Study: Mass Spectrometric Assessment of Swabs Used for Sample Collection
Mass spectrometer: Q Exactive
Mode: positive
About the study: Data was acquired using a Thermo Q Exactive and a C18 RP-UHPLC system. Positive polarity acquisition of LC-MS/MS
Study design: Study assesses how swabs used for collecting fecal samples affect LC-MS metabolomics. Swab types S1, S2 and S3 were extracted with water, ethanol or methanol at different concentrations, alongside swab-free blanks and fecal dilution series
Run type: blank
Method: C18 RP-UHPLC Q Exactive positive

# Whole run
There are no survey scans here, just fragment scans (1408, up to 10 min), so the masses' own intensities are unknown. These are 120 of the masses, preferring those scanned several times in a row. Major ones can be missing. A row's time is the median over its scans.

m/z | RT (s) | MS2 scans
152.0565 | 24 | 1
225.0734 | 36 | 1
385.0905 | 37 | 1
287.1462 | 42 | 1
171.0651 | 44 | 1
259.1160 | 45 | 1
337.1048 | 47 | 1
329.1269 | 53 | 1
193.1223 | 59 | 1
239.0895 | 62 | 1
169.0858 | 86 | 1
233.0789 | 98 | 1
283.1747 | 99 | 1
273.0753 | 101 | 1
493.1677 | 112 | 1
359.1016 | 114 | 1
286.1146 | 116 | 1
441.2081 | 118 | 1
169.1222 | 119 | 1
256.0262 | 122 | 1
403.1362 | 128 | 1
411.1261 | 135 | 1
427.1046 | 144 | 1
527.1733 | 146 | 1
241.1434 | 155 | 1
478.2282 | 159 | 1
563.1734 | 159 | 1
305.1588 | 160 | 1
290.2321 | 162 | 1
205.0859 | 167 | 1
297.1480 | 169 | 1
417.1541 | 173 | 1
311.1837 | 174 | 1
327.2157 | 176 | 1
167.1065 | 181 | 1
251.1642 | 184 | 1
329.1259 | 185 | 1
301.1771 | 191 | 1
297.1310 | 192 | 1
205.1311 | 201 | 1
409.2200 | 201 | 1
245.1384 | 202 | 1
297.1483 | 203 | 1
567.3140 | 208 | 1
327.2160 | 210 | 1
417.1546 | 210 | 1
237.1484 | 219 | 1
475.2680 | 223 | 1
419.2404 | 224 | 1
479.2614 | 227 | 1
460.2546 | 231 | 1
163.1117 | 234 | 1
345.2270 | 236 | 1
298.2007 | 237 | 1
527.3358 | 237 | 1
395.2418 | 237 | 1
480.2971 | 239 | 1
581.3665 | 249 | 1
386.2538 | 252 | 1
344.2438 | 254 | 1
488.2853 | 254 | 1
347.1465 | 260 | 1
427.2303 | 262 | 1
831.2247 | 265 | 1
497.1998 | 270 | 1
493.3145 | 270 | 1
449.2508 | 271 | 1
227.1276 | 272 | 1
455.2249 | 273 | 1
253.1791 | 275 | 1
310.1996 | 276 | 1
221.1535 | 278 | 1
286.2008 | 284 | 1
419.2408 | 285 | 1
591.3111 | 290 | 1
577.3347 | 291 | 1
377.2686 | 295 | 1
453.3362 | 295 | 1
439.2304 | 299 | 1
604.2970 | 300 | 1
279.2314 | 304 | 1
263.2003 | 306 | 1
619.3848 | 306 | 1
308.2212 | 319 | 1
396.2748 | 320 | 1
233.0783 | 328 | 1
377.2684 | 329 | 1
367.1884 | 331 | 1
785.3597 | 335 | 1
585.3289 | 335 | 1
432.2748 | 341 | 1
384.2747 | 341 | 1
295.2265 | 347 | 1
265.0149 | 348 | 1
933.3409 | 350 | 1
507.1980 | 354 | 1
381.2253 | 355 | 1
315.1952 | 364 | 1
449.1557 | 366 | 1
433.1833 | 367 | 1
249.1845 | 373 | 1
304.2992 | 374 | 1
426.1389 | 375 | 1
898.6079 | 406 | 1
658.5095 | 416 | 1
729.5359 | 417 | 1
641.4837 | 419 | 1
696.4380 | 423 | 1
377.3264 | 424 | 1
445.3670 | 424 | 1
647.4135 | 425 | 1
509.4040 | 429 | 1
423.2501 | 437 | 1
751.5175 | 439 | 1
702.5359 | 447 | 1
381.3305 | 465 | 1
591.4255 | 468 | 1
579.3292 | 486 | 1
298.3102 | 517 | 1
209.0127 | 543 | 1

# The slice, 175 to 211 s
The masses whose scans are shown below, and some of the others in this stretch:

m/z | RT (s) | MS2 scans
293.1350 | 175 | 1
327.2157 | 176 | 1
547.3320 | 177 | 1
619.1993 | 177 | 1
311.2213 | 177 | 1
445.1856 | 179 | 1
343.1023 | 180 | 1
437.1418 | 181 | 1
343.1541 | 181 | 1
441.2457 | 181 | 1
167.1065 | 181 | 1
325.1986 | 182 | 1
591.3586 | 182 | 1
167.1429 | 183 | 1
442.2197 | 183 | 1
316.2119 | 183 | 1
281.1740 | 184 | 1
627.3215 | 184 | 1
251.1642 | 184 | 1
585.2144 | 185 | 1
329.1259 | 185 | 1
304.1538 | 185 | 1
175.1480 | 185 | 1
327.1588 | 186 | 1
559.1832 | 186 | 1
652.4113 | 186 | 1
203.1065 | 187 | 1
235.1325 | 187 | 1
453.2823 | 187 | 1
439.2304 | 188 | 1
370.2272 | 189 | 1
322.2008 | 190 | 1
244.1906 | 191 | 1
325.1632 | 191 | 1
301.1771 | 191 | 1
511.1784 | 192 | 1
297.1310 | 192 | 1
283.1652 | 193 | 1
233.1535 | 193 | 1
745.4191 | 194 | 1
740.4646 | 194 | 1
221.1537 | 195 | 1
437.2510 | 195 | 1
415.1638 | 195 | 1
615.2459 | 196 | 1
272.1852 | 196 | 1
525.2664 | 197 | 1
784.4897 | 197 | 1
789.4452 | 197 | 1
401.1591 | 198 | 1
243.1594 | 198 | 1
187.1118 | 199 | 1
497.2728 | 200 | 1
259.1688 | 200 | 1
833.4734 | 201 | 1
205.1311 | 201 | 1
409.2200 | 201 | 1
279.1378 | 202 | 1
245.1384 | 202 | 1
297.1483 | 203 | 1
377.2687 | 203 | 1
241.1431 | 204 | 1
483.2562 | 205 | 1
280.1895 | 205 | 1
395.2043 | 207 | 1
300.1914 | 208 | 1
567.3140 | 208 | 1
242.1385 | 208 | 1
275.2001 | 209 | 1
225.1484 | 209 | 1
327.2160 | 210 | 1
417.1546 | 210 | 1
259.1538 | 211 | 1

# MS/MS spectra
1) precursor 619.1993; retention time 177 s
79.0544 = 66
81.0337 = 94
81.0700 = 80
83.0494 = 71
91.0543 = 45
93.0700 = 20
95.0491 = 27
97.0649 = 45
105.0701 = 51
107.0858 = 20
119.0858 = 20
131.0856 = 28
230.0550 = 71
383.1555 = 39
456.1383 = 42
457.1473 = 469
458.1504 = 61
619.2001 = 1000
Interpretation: Likely formula C28H36O14 ([M+Na]+, ion C28H36NaO14+). (p = 0.98).
Peak formulas, by exact mass:
- 79.0544: C6H7+
- 81.0337: C5H5O+
- 81.0700: C6H9+
- 83.0494: C5H7O+
- 91.0543: C7H7+
- 93.0700: C7H9+
- 95.0491: C6H7O+
- 97.0649: C6H9O+
- 105.0701: C8H9+
- 107.0858: C8H11+
- 119.0858: C9H11+
- 131.0856: C10H11+
- 230.0550: C11H11NaO4+•
- 383.1555: C15H27O11+
- 457.1473: C22H26NaO9+
- 619.2001: precursor

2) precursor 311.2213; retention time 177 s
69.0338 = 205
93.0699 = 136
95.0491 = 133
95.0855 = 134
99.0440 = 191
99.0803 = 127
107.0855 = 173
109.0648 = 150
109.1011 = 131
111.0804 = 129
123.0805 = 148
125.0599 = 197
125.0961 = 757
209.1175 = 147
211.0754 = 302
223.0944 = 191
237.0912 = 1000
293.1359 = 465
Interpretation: The ion is C18H31O4+. (p = 1.00).
Peak formulas, by exact mass:
- 69.0338: C4H5O+
- 93.0699: C7H9+
- 95.0491: C6H7O+
- 95.0855: C7H11+
- 99.0440: C5H7O2+
- 99.0803: C6H11O+
- 107.0855: C8H11+
- 109.0648: C7H9O+
- 109.1011: C8H13+
- 111.0804: C7H11O+
- 125.0599: C7H9O2+
- 209.1175: C12H17O3+

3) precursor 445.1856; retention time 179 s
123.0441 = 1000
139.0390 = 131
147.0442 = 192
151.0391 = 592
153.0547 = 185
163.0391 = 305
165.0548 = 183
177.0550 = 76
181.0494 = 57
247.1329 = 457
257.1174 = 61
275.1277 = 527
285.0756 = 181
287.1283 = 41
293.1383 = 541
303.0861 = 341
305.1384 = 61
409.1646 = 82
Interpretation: The ion is C24H29O8+. (p = 0.97).
Peak formulas, by exact mass:
- 123.0441: C7H7O2+
- 139.0390: C7H7O3+
- 147.0442: C9H7O2+
- 151.0391: C8H7O3+
- 153.0547: C8H9O3+
- 163.0391: C9H7O3+
- 165.0548: C9H9O3+
- 177.0550: C10H9O3+
- 181.0494: C9H9O4+
- 247.1329: C15H19O3+
- 257.1174: C16H17O3+
- 275.1277: C16H19O4+
- 285.0756: C16H13O5+
- 287.1283: C17H19O4+
- 293.1383: C16H21O5+
- 303.0861: C16H15O6+
- 305.1384: C17H21O5+
- 409.1646: C24H25O6+ (2 H2O lost)

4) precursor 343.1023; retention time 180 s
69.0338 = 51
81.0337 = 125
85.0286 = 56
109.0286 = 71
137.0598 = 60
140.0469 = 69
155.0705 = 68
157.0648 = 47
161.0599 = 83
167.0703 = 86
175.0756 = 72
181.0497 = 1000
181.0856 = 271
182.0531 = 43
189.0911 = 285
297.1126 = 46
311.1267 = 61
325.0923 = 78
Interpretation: The ion is C15H19O9+. (p = 1.00).
Peak formulas, by exact mass:
- 69.0338: C4H5O+
- 81.0337: C5H5O+
- 85.0286: C4H5O2+
- 109.0286: C6H5O2+
- 137.0598: C8H9O2+
- 155.0705: C8H11O3+
- 157.0648: C11H9O+
- 161.0599: C10H9O2+
- 167.0703: C9H11O3+
- 175.0756: C11H11O2+
- 181.0497: C9H9O4+
- 181.0856: C10H13O3+
- 189.0911: C12H13O2+
- 325.0923: C15H17O8+ (H2O lost)

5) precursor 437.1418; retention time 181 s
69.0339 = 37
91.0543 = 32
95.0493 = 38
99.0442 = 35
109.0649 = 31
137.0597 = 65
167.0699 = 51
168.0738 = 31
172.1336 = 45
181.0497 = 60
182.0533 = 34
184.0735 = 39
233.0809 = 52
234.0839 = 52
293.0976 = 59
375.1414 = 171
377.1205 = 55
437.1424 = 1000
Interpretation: Tentative composition C19H26NaO10+. (p = 0.63).
Peak formulas, by exact mass:
- 69.0339: C4H5O+
- 91.0543: C7H7+
- 95.0493: C6H7O+
- 99.0442: C5H7O2+
- 109.0649: C7H9O+
- 137.0597: C8H9O2+
- 167.0699: C9H11O3+
- 181.0497: C9H9O4+
- 233.0809: C13H13O4+
- 375.1414: C18H24NaO7+ (CH2O3 lost)
- 377.1205: C17H22NaO8+ (C2H4O2 lost)
- 437.1424: precursor

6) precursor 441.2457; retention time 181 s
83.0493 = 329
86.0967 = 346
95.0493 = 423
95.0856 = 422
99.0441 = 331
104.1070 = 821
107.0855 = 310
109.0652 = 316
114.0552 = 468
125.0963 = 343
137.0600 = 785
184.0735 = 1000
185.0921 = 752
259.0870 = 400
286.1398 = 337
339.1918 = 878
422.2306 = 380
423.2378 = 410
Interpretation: Low-mass fragments fit 137.0600 C8H9O2+, 114.0552 C5H8NO2+, 109.0652 C7H9O+, 107.0855 C8H11+, 104.1070 C5H14NO+, 99.0441 C5H7O2+, 95.0856 C7H11+, 95.0493 C6H7O+, 86.0967 C5H12N+, 83.0493 C5H7O+. No confident formula. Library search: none.

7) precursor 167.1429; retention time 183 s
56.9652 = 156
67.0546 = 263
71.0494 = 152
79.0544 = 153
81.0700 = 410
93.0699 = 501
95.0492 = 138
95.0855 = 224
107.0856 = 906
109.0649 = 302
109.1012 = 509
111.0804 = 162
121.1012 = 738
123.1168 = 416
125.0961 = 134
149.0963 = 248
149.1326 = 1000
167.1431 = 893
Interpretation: The ion is C11H19O+. (p = 1.00).
Peak formulas, by exact mass:
- 67.0546: C5H7+
- 71.0494: C4H7O+ (C7H12 lost)
- 79.0544: C6H7+ (C5H12O lost)
- 81.0700: C6H9+ (C5H10O lost)
- 93.0699: C7H9+ (C4H10O lost)
- 95.0492: C6H7O+ (C5H12 lost)
- 95.0855: C7H11+ (C4H8O lost)
- 107.0856: C8H11+ (C3H8O lost)
- 109.0649: C7H9O+ (C4H10 lost)
- 109.1012: C8H13+ (C3H6O lost)
- 111.0804: C7H11O+ (C4H8 lost)
- 123.1168: C9H15+ (C2H4O lost)
- 149.1326: C11H17+ (H2O lost)
- 167.1431: precursor

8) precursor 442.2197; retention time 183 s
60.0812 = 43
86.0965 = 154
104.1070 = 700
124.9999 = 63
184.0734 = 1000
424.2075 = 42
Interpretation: Likely formula C18H36NO9P ([M+H]+, ion C18H37NO9P+). (p = 0.91). Class: Glycerophospholipids.
Peak formulas, by exact mass:
- 60.0812: C3H10N+
- 86.0965: C5H12N+
- 104.1070: C5H14NO+
- 124.9999: C2H6O4P+
- 184.0734: C5H15NO4P+

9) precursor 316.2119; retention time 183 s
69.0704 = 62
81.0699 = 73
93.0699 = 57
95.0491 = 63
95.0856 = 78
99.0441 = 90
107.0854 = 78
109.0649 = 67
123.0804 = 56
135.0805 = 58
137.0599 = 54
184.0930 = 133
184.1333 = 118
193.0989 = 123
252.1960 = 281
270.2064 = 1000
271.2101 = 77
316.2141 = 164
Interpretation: Neutral losses: CH2O2 to 270.2064, CH2O2 + H2O to 252.1960. Tentative formulas, best first: C16H30NO5+, score 0.88. Top candidate: [M+H]+ of C16H29NO5. Assuming C16H30NO5+: fragments: 270.2064 C15H28NO3+, 252.1960 C15H26NO2+, 184.1333 C10H18NO2+, 137.0599 C8H9O2+, 109.0649 C7H9O+, 107.0854 C8H11+, 99.0441 C5H7O2+, 95.0856 C7H11+, 95.0491 C6H7O+, 93.0699 C7H9+, 81.0699 C6H9+, 69.0704 C5H9+. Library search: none.

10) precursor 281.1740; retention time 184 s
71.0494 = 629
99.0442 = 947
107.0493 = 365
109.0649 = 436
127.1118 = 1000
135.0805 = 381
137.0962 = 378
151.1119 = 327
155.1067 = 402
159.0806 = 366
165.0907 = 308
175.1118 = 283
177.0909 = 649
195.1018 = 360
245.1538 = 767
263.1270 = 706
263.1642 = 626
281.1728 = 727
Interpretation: The ion is C16H25O4+. (p = 0.99).
Peak formulas, by exact mass:
- 71.0494: C4H7O+
- 99.0442: C5H7O2+
- 107.0493: C7H7O+
- 109.0649: C7H9O+
- 127.1118: C8H15O+
- 137.0962: C9H13O+
- 151.1119: C10H15O+
- 155.1067: C9H15O2+
- 165.0907: C10H13O2+
- 175.1118: C12H15O+
- 177.0909: C11H13O2+
- 195.1018: C11H15O3+ (C5H10O lost)
- 245.1538: C16H21O2+ (2 H2O lost)
- 263.1642: C16H23O3+ (H2O lost)
- 281.1728: precursor

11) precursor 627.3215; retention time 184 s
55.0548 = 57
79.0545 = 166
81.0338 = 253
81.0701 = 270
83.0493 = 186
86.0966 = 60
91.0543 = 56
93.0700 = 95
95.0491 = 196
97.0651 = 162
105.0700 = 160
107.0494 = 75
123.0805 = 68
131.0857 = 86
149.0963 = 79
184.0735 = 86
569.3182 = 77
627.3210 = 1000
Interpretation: Low-mass fragments fit 149.0963 C10H13O+, 131.0857 C10H11+, 107.0494 C7H7O+, 105.0700 C8H9+, 97.0651 C6H9O+, 95.0491 C6H7O+, 93.0700 C7H9+, 91.0543 C7H7+, 86.0966 C5H12N+, 83.0493 C5H7O+, 81.0701 C6H9+, 81.0338 C5H5O+, 79.0545 C6H7+, 55.0548 C4H7+. No confident formula. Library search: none.

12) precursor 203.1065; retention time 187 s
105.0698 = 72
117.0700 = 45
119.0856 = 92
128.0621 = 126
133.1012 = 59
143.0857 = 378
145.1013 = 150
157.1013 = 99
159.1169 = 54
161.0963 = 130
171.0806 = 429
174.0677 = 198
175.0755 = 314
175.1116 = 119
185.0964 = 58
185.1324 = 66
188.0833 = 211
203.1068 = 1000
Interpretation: The ion is C13H15O2+. (p = 1.00).
Peak formulas, by exact mass:
- 105.0698: C8H9+ (C5H6O2 lost)
- 117.0700: C9H9+ (C4H6O2 lost)
- 119.0856: C9H11+ (C4H4O2 lost)
- 128.0621: C10H8+•
- 133.1012: C10H13+ (C3H2O2 lost)
- 143.0857: C11H11+ (C2H4O2 lost)
- 145.1013: C11H13+ (C2H2O2 lost)
- 157.1013: C12H13+ (CH2O2 lost)
- 159.1169: C12H15+ (CO2 lost)
- 161.0963: C11H13O+ (C2H2O lost)
- 171.0806: C12H11O+ (CH4O lost)
- 174.0677: C11H10O2+•
- 175.0755: C11H11O2+ (C2H4 lost)
- 175.1116: C12H15O+ (CO lost)
- 185.0964: C13H13O+ (H2O lost)
- 188.0833: C12H12O2+•
- 203.1068: precursor

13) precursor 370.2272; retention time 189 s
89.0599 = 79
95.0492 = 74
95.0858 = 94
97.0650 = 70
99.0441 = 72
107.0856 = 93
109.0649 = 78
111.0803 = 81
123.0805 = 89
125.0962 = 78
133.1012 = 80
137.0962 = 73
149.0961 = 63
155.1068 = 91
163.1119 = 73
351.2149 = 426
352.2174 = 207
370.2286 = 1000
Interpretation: Low-mass fragments fit 163.1119 C11H15O+, 155.1068 C9H15O2+, 149.0961 C10H13O+, 137.0962 C9H13O+, 133.1012 C10H13+, 111.0803 C7H11O+, 109.0649 C7H9O+, 107.0856 C8H11+, 99.0441 C5H7O2+, 97.0650 C6H9O+, 95.0858 C7H11+, 95.0492 C6H7O+, 89.0599 C4H9O2+. No confident formula. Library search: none.

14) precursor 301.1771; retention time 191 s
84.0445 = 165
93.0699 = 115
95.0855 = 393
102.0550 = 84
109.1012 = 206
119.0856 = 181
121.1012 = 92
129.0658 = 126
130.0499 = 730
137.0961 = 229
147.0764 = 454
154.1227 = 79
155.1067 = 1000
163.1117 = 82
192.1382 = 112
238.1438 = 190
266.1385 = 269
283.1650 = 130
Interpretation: Likely formula C14H24N2O5 ([M+H]+, ion C14H25N2O5+). (p = 0.96).
Peak formulas, by exact mass:
- 84.0445: C4H6NO+
- 93.0699: C7H9+
- 95.0855: C7H11+
- 102.0550: C4H8NO2+
- 109.1012: C8H13+
- 119.0856: C9H11+
- 129.0658: C5H9N2O2+
- 130.0499: C5H8NO3+
- 137.0961: C9H13O+
- 147.0764: C5H11N2O3+
- 154.1227: C9H16NO+
- 155.1067: C9H15O2+
- 163.1117: C11H15O+
- 192.1382: C12H18NO+
- 238.1438: C13H20NO3+ (CH5NO2 lost)
- 266.1385: C14H20NO4+ (H2O + NH3 lost)
- 283.1650: C14H23N2O4+ (H2O lost)

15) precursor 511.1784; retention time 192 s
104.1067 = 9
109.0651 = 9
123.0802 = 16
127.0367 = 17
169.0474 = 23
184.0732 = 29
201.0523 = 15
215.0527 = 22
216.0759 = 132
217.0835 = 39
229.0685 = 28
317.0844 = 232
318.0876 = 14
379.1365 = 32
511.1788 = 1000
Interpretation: Likely formula C22H32O12 ([M+Na]+, ion C22H32NaO12+). (p = 0.92).
Candidates for C22H32O12 [M+Na]+, with the chance of each:
- C=CCc1cc(OC)c(OC2OC(COC3OCC(O)(CO)C3O)C(O)C(O)C2O)c(OC)c1 (in silico), p=0.06
- CC=Cc1cc(OC)c(OC2OC(COC3OCC(O)C(O)C3O)C(O)C(O)C2O)c(OC)c1, p=0.04
- none of these, p=0.90
Peak formulas, by exact mass:
- 109.0651: C7H9O+
- 127.0367: C4H8NaO3+
- 169.0474: C6H10NaO4+
- 201.0523: C10H10NaO3+
- 215.0527: C7H12NaO6+
- 216.0759: C11H13NaO3+•
- 217.0835: C11H14NaO3+
- 229.0685: C8H14NaO6+
- 317.0844: C11H18NaO9+
- 379.1365: C17H24NaO8+
- 511.1788: precursor

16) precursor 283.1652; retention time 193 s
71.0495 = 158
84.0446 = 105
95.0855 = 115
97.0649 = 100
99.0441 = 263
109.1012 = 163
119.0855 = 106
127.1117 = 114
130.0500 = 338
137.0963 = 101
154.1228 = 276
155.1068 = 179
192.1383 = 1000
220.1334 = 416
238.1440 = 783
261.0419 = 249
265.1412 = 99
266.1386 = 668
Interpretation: Tentative composition C14H23N2O4+. (p = 0.60).
Peak formulas, by exact mass:
- 71.0495: C4H7O+
- 84.0446: C4H6NO+
- 95.0855: C7H11+
- 97.0649: C6H9O+
- 99.0441: C5H7O2+
- 109.1012: C8H13+
- 119.0855: C9H11+
- 127.1117: C8H15O+
- 130.0500: C5H8NO3+
- 137.0963: C9H13O+
- 154.1228: C9H16NO+
- 155.1068: C9H15O2+
- 192.1383: C12H18NO+ (C2H5NO3 lost)
- 220.1334: C13H18NO2+ (CH5NO2 lost)
- 238.1440: C13H20NO3+ (CH3NO lost)
- 266.1386: C14H20NO4+ (NH3 lost)

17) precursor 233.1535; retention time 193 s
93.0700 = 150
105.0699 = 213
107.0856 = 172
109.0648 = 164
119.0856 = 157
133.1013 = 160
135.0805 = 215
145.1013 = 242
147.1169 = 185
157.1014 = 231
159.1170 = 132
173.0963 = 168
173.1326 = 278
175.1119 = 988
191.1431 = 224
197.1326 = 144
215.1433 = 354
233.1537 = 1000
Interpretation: The ion is C15H21O2+. (p = 1.00).
Peak formulas, by exact mass:
- 93.0700: C7H9+
- 105.0699: C8H9+
- 107.0856: C8H11+
- 109.0648: C7H9O+
- 119.0856: C9H11+
- 133.1013: C10H13+
- 145.1013: C11H13+ (C4H8O2 lost)
- 147.1169: C11H15+ (C4H6O2 lost)
- 157.1014: C12H13+ (C3H8O2 lost)
- 159.1170: C12H15+ (C3H6O2 lost)
- 173.0963: C12H13O+ (C3H8O lost)
- 173.1326: C13H17+ (C2H4O2 lost)
- 175.1119: C12H15O+ (C3H6O lost)
- 191.1431: C13H19O+ (C2H2O lost)
- 197.1326: C15H17+ (2 H2O lost)
- 215.1433: C15H19O+ (H2O lost)
- 233.1537: precursor

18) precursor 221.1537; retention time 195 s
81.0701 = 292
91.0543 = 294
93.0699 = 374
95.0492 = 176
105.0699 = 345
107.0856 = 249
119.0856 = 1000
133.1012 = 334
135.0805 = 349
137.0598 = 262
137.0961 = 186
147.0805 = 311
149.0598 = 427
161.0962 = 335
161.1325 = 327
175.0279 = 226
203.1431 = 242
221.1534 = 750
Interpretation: The ion is C14H21O2+. (p = 1.00).
Peak formulas, by exact mass:
- 81.0701: C6H9+
- 91.0543: C7H7+
- 93.0699: C7H9+
- 95.0492: C6H7O+
- 105.0699: C8H9+
- 107.0856: C8H11+
- 119.0856: C9H11+
- 133.1012: C10H13+ (C4H8O2 lost)
- 137.0598: C8H9O2+ (C6H12 lost)
- 137.0961: C9H13O+ (C5H8O lost)
- 147.0805: C10H11O+ (C4H10O lost)
- 149.0598: C9H9O2+ (C5H12 lost)
- 161.0962: C11H13O+ (C3H8O lost)
- 161.1325: C12H17+ (C2H4O2 lost)
- 203.1431: C14H19O+ (H2O lost)
- 221.1534: precursor

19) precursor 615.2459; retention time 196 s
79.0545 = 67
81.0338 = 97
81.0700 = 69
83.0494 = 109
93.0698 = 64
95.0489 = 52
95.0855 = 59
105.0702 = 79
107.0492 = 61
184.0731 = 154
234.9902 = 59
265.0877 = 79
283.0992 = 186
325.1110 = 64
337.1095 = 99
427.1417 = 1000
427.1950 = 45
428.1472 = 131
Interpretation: Low-mass fragments fit 107.0492 C7H7O+, 105.0702 C8H9+, 95.0855 C7H11+, 93.0698 C7H9+, 83.0494 C5H7O+, 81.0700 C6H9+, 81.0338 C5H5O+, 79.0545 C6H7+. No confident formula. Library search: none.

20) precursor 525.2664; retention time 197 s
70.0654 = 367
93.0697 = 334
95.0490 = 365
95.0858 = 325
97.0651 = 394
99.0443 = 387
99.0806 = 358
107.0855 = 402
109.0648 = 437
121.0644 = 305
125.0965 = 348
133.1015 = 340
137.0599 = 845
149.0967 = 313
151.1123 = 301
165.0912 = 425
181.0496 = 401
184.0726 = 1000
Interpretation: Low-mass fragments fit 151.1123 C10H15O+, 149.0967 C10H13O+, 133.1015 C10H13+, 109.0648 C7H9O+, 107.0855 C8H11+, 99.0806 C6H11O+, 99.0443 C5H7O2+, 97.0651 C6H9O+, 95.0858 C7H11+, 95.0490 C6H7O+, 93.0697 C7H9+, 70.0654 C4H8N+. No confident formula. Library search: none.

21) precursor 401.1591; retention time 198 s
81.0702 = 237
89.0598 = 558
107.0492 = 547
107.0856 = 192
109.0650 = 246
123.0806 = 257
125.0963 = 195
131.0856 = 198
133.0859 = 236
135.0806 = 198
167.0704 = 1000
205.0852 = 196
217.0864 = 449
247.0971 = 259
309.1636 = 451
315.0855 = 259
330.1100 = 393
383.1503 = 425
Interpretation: The ion is C22H25O7+. (p = 1.00).
Peak formulas, by exact mass:
- 81.0702: C6H9+
- 89.0598: C4H9O2+
- 107.0492: C7H7O+
- 107.0856: C8H11+
- 109.0650: C7H9O+
- 131.0856: C10H11+
- 133.0859: C6H13O3+
- 167.0704: C9H11O3+
- 205.0852: C12H13O3+
- 217.0864: C13H13O3+
- 247.0971: C14H15O4+
- 315.0855: C17H15O6+ (C5H10O lost)
- 330.1100: C18H18O6+•
- 383.1503: C22H23O6+ (H2O lost)

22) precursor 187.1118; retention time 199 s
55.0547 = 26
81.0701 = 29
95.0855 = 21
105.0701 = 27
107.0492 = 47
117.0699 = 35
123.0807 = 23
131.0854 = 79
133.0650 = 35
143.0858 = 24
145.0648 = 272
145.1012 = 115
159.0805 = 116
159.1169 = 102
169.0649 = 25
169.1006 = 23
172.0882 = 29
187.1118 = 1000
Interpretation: The ion is C13H15O+. (p = 0.99).
Peak formulas, by exact mass:
- 55.0547: C4H7+
- 81.0701: C6H9+
- 95.0855: C7H11+ (C6H4O lost)
- 105.0701: C8H9+ (C5H6O lost)
- 107.0492: C7H7O+ (C6H8 lost)
- 117.0699: C9H9+ (C4H6O lost)
- 131.0854: C10H11+ (C3H4O lost)
- 133.0650: C9H9O+ (C4H6 lost)
- 143.0858: C11H11+ (C2H4O lost)
- 145.0648: C10H9O+ (C3H6 lost)
- 145.1012: C11H13+ (C2H2O lost)
- 159.0805: C11H11O+ (C2H4 lost)
- 159.1169: C12H15+ (CO lost)
- 169.1006: C13H13+ (H2O lost)
- 172.0882: C12H12O+•
- 187.1118: precursor

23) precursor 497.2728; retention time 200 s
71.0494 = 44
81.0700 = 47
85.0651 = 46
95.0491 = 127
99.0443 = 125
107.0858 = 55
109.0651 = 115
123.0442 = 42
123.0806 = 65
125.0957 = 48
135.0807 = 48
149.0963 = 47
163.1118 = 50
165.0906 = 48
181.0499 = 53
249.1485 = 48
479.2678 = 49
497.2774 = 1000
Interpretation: Low-mass fragments fit 163.1118 C11H15O+, 149.0963 C10H13O+, 123.0442 C7H7O2+, 109.0651 C7H9O+, 107.0858 C8H11+, 99.0443 C5H7O2+, 95.0491 C6H7O+, 85.0651 C5H9O+, 81.0700 C6H9+, 71.0494 C4H7O+. No confident formula. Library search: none.

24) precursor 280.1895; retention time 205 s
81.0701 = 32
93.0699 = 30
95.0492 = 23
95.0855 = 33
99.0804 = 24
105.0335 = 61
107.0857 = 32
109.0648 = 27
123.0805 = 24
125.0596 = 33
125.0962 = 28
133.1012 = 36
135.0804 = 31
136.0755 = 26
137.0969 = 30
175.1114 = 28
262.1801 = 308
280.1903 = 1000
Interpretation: Tentative composition C16H26NO3+. (p = 0.59).
Peak formulas, by exact mass:
- 81.0701: C6H9+
- 93.0699: C7H9+
- 95.0492: C6H7O+
- 95.0855: C7H11+
- 99.0804: C6H11O+
- 105.0335: C7H5O+
- 107.0857: C8H11+
- 109.0648: C7H9O+
- 125.0596: C7H9O2+
- 133.1012: C10H13+
- 136.0755: C8H10NO+
- 137.0969: C9H13O+
- 175.1114: C12H15O+
- 262.1801: C16H24NO2+ (H2O lost)
- 280.1903: precursor

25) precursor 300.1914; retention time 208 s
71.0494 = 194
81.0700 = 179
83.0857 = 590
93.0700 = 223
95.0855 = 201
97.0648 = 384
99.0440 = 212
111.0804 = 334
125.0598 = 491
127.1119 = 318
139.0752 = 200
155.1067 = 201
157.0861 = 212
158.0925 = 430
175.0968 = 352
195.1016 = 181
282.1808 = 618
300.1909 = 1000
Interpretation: Likely formula C14H25N3O4 ([M+H]+, ion C14H26N3O4+). (p = 0.73).
Peak formulas, by exact mass:
- 71.0494: C4H7O+
- 81.0700: C6H9+
- 83.0857: C6H11+
- 93.0700: C7H9+
- 95.0855: C7H11+
- 97.0648: C6H9O+
- 99.0440: C5H7O2+
- 111.0804: C7H11O+
- 125.0598: C7H9O2+
- 127.1119: C8H15O+
- 139.0752: C8H11O2+
- 155.1067: C9H15O2+
- 157.0861: C8H13O3+
- 158.0925: C6H12N3O2+
- 175.0968: C8H15O4+
- 195.1016: C11H15O3+
- 282.1808: C14H24N3O3+ (H2O lost)
- 300.1909: precursor

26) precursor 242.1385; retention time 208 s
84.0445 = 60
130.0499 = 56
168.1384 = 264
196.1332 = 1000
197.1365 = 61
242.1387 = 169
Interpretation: Likely formula C12H19NO4 ([M+H]+, ion C12H20NO4+). (p = 0.89).
Peak formulas, by exact mass:
- 84.0445: C4H6NO+
- 130.0499: C5H8NO3+
- 168.1384: C10H18NO+ (C2H2O3 lost)
- 196.1332: C11H18NO2+ (CH2O2 lost)
- 242.1387: precursor

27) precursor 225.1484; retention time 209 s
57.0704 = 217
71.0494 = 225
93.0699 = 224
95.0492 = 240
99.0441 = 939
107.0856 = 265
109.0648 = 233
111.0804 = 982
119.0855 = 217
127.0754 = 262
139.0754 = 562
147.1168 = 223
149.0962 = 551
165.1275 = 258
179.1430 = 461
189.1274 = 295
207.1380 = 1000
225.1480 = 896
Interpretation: Level 3: related to the [M+H-H2O]+ ion of 2-(6-hydroxy-6-methyloctyl)-2H-furan-5-one, CCC(C)(O)CCCCCC1C=CC(=O)O1, with +O (+15.9949 Da). Ion formula C13H21O3+. The formula is firmer than the structure.
Peak formulas, by exact mass:
- 57.0704: C4H9+
- 71.0494: C4H7O+
- 93.0699: C7H9+
- 95.0492: C6H7O+
- 99.0441: C5H7O2+
- 107.0856: C8H11+
- 109.0648: C7H9O+
- 111.0804: C7H11O+
- 119.0855: C9H11+
- 127.0754: C7H11O2+ (C6H10O lost)
- 139.0754: C8H11O2+ (C5H10O lost)
- 147.1168: C11H15+ (C2H6O3 lost)
- 149.0962: C10H13O+ (C3H8O2 lost)
- 165.1275: C11H17O+ (C2H4O2 lost)
- 179.1430: C12H19O+ (CH2O2 lost)
- 189.1274: C13H17O+ (2 H2O lost)
- 207.1380: C13H19O2+ (H2O lost)
- 225.1480: precursor

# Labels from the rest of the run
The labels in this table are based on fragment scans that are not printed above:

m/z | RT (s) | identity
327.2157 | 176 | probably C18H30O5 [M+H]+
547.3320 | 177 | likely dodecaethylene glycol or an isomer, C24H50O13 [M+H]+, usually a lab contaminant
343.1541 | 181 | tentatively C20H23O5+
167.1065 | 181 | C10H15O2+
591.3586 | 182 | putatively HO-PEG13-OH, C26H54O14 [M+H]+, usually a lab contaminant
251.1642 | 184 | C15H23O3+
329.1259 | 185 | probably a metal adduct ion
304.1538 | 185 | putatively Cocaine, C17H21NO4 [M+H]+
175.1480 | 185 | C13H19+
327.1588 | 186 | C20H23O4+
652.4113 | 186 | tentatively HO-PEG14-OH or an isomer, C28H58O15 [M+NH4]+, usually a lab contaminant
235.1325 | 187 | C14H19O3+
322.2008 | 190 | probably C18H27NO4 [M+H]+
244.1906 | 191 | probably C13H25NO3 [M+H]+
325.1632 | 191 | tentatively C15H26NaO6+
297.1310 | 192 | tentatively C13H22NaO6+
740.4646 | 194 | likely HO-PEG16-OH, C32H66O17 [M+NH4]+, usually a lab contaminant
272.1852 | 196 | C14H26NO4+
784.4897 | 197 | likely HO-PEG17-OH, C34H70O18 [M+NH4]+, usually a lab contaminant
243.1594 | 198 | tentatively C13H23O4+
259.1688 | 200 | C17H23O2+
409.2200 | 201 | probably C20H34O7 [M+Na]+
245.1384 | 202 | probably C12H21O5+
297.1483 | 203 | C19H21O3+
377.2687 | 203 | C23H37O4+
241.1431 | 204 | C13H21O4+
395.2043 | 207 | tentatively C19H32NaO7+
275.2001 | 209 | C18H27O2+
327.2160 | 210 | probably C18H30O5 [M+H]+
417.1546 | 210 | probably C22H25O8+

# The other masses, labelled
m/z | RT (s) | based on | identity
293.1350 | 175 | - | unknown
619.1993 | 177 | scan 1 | probably C28H36O14 [M+Na]+
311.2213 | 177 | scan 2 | C18H31O4+
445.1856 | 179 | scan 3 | C24H29O8+
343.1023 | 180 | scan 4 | C15H19O9+
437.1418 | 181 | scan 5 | tentatively C19H26NaO10+
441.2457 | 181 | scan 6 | unknown
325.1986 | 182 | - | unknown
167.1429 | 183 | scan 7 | C11H19O+
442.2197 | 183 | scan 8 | probably C18H36NO9P [M+H]+
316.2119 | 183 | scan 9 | unknown
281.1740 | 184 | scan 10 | C16H25O4+
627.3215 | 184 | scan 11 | unknown
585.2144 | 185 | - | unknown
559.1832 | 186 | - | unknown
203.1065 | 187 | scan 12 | C13H15O2+
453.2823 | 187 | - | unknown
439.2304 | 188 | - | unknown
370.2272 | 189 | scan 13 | unknown
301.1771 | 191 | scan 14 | probably C14H24N2O5 [M+H]+
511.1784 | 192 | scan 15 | probably C22H32O12 [M+Na]+
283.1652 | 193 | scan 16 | tentatively C14H23N2O4+
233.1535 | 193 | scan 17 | C15H21O2+
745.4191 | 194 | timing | probably [M+Na]+ of the molecule that gives 740.4646 (likely HO-PEG16-OH), usually a lab contaminant
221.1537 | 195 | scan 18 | C14H21O2+
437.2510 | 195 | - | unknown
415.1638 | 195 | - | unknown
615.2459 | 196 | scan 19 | unknown
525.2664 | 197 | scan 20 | unknown
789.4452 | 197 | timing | probably [M+Na]+ of the molecule that gives 784.4897 (likely HO-PEG17-OH), usually a lab contaminant
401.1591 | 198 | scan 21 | C22H25O7+
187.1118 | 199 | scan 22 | C13H15O+
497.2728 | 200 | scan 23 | unknown
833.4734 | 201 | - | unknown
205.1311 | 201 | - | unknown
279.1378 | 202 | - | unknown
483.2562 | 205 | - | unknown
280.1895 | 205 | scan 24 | tentatively C16H26NO3+
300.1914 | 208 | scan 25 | probably C14H25N3O4 [M+H]+
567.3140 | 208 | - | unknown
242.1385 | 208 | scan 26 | probably C12H19NO4 [M+H]+
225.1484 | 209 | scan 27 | C13H21O3+
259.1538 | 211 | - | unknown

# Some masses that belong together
- At 194 s, 2 masses probably come from one molecule, likely HO-PEG16-OH (C32H66O17), usually a lab contaminant: 740.4646 [M+NH4]+ and 745.4191 [M+Na]+.
- At 197 s, 2 masses probably come from one molecule, likely HO-PEG17-OH (C34H70O18), usually a lab contaminant: 784.4897 [M+NH4]+ and 789.4452 [M+Na]+.